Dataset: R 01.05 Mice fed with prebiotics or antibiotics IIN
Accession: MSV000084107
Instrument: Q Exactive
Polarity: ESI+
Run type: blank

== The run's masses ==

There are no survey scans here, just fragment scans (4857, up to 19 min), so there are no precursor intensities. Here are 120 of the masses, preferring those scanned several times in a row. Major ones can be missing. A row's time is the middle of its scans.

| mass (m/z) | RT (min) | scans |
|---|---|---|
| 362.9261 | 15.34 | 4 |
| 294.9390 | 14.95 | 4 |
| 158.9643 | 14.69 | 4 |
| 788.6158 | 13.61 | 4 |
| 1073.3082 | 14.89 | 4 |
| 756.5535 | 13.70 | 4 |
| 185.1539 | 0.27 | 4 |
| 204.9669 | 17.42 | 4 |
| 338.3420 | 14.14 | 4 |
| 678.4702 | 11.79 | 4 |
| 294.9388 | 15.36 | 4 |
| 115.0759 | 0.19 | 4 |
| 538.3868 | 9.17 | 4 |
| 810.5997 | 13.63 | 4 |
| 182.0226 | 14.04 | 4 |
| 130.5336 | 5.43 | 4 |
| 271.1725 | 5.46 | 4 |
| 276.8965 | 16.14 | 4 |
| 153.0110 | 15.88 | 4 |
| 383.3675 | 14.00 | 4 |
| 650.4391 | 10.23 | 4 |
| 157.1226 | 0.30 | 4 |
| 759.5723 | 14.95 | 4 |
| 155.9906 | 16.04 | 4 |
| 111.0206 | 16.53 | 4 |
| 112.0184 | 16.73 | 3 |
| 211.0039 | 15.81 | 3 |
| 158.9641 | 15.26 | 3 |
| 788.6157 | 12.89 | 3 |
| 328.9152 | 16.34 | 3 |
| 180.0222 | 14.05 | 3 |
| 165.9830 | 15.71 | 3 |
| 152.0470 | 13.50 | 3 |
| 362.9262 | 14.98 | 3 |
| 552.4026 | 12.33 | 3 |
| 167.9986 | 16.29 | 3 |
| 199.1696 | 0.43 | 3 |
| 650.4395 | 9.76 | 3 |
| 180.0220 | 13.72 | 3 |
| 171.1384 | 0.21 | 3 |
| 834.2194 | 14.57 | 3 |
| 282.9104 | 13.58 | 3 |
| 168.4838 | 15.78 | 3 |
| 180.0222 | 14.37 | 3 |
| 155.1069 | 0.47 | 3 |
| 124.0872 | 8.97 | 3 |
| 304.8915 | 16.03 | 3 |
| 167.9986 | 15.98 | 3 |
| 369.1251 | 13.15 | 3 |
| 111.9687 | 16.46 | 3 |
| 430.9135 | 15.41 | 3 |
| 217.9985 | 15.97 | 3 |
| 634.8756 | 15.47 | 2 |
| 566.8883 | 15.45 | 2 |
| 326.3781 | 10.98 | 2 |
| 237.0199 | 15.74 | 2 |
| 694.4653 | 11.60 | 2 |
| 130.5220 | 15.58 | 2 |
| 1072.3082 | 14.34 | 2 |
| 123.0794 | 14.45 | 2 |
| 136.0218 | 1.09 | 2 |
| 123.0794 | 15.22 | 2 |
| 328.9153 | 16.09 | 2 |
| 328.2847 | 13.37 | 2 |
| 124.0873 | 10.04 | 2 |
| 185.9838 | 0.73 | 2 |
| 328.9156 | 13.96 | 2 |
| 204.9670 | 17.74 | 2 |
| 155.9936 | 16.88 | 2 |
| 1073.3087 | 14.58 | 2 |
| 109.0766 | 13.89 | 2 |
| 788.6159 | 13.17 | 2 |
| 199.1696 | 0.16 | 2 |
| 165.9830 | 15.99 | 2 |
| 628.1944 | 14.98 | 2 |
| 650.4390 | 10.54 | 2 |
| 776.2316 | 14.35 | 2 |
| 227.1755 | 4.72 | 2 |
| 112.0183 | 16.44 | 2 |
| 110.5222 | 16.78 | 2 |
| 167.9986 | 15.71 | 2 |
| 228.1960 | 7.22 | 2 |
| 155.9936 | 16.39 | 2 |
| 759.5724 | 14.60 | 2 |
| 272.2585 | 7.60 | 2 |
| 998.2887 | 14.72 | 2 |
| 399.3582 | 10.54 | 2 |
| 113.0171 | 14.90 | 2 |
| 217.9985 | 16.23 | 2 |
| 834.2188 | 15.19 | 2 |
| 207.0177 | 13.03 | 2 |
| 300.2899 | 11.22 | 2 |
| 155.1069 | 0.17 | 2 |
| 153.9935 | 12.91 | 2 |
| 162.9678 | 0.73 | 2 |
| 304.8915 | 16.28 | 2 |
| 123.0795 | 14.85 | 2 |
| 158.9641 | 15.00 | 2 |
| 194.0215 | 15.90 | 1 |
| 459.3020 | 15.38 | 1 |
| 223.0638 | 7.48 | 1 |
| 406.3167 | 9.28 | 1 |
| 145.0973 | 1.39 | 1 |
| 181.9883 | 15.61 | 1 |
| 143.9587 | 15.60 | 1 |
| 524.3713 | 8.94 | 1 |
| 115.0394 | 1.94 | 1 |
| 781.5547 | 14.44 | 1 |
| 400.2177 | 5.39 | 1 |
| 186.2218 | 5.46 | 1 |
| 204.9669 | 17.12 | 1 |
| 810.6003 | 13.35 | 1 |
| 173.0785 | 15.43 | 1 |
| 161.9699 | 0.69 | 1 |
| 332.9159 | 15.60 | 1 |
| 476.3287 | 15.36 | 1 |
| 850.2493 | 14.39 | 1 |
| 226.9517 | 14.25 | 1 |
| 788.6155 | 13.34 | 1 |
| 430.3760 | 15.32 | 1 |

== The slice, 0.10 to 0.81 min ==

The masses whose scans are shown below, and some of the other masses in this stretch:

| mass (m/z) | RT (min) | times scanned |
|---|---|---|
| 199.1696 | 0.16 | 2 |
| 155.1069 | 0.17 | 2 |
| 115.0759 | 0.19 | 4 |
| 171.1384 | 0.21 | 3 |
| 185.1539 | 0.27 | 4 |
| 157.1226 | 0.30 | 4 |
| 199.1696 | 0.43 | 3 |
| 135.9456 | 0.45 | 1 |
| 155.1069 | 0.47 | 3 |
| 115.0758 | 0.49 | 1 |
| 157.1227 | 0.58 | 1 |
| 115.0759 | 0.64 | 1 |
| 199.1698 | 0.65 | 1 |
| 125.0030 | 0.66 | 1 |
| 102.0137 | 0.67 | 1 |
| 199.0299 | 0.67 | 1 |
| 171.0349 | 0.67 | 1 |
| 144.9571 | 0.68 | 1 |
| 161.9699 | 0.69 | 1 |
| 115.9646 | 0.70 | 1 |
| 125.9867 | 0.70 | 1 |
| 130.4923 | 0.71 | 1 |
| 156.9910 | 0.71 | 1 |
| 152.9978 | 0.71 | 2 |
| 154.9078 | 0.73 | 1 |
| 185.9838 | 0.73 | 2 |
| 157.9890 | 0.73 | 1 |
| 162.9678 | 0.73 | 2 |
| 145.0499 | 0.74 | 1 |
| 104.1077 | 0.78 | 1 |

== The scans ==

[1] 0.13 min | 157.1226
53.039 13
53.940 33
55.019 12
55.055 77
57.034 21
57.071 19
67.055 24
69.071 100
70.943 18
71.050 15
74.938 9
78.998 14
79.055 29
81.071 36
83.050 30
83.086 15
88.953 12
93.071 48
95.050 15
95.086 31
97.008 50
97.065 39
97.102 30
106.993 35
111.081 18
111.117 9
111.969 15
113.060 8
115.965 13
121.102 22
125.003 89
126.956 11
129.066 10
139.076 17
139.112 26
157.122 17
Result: Ion C9H17O2+, likely [M+H]+ of C9H16O2; structure open.
Peak formulas, by exact mass: 157.122 C9H17O2+ (precursor); 139.112 C9H15O+; 121.102 C9H13+; 113.060 C6H9O2+; 111.117 C8H15+; 111.081 C7H11O+; 97.102 C7H13+; 97.065 C6H9O+; 95.086 C7H11+; 95.050 C6H7O+; 93.071 C7H9+; 83.086 C6H11+; 83.050 C5H7O+; 81.071 C6H9+; 79.055 C6H7+; 71.050 C4H7O+; 69.071 C5H9+; 67.055 C5H7+; 57.071 C4H9+; 57.034 C3H5O+; 55.055 C4H7+; 55.019 C3H3O+; 53.039 C4H5+

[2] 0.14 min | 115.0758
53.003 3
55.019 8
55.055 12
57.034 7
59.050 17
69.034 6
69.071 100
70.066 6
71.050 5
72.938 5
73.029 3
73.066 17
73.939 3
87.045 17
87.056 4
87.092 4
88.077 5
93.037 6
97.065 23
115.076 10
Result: The ion is C6H11O2+.
Peak formulas, by exact mass: 115.076 C6H11O2+ (precursor); 97.065 C6H9O+; 87.045 C4H7O2+; 73.066 C4H9O+; 71.050 C4H7O+; 69.071 C5H9+; 69.034 C4H5O+; 59.050 C3H7O+; 57.034 C3H5O+; 55.055 C4H7+; 55.019 C3H3O+

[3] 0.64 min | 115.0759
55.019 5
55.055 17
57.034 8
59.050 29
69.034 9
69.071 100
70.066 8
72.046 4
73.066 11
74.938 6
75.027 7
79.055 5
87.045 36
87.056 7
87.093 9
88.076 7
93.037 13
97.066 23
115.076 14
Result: Ion C6H11O2+, likely [M+H]+ of C6H10O2; structure open.
Peak formulas, by exact mass: 115.076 C6H11O2+ (precursor); 97.066 C6H9O+; 87.045 C4H7O2+; 79.055 C6H7+; 73.066 C4H9O+; 69.071 C5H9+; 69.034 C4H5O+; 59.050 C3H7O+; 57.034 C3H5O+; 55.055 C4H7+; 55.019 C3H3O+
Ranked candidates for C6H10O2 [M+H]+: 5-Hexanolide, CC1CCCC(=O)O1: 26%; 3-hexenoic acid, CCC=CCC(=O)O: 9%; 2,2-dimethyl-3-butenoic acid, C=CC(C)(C)C(=O)O: 5%; 4-Methyl-3-pentenoic acid, CC(C)=CCC(=O)O: 4%; something else: 56%

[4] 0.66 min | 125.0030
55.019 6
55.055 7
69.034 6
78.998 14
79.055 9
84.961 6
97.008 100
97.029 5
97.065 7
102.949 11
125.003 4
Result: Mass differences fit CO to 97.008, CH2O2 to 78.998.

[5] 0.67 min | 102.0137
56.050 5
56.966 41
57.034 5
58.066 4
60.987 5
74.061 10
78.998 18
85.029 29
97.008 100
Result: Unknown.

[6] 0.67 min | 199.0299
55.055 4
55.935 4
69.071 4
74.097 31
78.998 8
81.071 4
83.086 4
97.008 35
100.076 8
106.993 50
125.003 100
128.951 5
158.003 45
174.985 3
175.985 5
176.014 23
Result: Unknown.

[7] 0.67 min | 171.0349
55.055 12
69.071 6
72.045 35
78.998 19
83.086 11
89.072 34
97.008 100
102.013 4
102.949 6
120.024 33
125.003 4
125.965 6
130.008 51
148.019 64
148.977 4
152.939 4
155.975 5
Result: Not annotated.

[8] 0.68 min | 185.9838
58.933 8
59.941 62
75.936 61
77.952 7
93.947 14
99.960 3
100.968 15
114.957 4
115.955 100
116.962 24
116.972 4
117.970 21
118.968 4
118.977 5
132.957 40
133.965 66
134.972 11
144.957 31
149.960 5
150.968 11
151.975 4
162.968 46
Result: Reads as inorganic or metal-containing ion.

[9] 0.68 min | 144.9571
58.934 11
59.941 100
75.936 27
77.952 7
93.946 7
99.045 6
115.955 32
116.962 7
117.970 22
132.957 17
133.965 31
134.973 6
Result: Reads as inorganic or metal-containing ion.

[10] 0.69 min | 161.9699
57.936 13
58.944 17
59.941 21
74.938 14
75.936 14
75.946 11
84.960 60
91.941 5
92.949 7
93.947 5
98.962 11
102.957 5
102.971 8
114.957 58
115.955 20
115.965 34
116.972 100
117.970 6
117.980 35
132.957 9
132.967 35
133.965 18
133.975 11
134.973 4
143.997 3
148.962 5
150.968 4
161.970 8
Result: Reads as inorganic or metal-containing ion.

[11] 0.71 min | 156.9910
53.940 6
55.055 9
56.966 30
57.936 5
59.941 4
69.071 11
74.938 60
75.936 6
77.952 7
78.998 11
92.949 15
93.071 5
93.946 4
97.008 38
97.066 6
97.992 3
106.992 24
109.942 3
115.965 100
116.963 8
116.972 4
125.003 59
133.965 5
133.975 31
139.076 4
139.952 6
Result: Unassigned.

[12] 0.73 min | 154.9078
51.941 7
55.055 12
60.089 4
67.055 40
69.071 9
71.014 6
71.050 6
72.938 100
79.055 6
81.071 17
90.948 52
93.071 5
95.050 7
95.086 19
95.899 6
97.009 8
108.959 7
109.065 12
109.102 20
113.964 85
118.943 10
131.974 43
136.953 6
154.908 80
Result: Reads as inorganic or metal-containing ion.

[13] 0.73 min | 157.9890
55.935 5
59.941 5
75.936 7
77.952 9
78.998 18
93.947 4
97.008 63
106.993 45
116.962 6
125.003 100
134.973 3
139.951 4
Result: Likely calcium adduct ion: CaC5H5NONa+.

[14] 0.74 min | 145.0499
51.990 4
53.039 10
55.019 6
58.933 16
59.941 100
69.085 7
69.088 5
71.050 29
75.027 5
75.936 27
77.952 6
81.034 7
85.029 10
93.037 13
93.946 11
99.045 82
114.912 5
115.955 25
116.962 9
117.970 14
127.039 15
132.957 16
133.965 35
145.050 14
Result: The ion is C6H9O4+. Much of the strong signal is not assigned to this ion.

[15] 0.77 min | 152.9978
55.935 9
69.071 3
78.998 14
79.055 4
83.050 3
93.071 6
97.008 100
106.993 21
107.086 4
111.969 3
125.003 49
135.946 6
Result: Reads as metal adduct ion.

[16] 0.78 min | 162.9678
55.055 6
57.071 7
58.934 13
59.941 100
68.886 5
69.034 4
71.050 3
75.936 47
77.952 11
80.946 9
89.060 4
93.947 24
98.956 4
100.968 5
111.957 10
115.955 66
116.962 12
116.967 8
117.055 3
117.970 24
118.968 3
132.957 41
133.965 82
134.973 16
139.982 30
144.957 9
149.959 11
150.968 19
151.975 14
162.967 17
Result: Reads as inorganic or metal-containing ion.

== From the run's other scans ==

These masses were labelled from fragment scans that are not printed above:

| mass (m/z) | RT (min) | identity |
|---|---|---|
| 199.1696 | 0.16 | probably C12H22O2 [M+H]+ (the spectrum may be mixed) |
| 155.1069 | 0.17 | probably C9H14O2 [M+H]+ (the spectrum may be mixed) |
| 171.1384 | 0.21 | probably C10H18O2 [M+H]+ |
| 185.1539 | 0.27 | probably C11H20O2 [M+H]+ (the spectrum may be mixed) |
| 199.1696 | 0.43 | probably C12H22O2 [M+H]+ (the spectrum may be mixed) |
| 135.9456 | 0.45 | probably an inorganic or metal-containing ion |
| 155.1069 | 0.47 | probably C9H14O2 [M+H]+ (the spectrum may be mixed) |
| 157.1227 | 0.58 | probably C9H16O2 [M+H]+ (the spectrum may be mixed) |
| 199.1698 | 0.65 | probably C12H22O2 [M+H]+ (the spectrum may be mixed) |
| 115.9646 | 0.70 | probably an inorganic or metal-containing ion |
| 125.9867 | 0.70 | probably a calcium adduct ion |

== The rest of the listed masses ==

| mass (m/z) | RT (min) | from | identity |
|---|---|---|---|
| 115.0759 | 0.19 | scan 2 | C6H11O2+ |
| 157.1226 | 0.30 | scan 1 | probably C9H16O2 [M+H]+ |
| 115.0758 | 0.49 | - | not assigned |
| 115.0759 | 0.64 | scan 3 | probably C6H10O2 [M+H]+ |
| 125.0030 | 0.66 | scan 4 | not assigned |
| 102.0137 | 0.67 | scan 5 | not assigned |
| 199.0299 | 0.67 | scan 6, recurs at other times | not assigned (perhaps background, or a peak's tail) |
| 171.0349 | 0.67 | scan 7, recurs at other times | not assigned (perhaps background, or a peak's tail) |
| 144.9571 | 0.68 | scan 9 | probably an inorganic or metal-containing ion |
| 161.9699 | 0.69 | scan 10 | probably an inorganic or metal-containing ion |
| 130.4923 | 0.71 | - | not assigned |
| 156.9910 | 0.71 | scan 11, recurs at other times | not assigned (perhaps background, or a peak's tail) |
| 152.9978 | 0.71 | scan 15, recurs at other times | probably a metal adduct ion (perhaps background, or a peak's tail) |
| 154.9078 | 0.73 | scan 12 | probably an inorganic or metal-containing ion |
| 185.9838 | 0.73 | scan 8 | probably an inorganic or metal-containing ion |
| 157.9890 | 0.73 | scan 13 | probably a calcium adduct ion |
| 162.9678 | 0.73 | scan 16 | probably an inorganic or metal-containing ion |
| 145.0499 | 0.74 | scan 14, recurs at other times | probably C6H9O4+ (the spectrum may be mixed) (perhaps background, or a peak's tail) |
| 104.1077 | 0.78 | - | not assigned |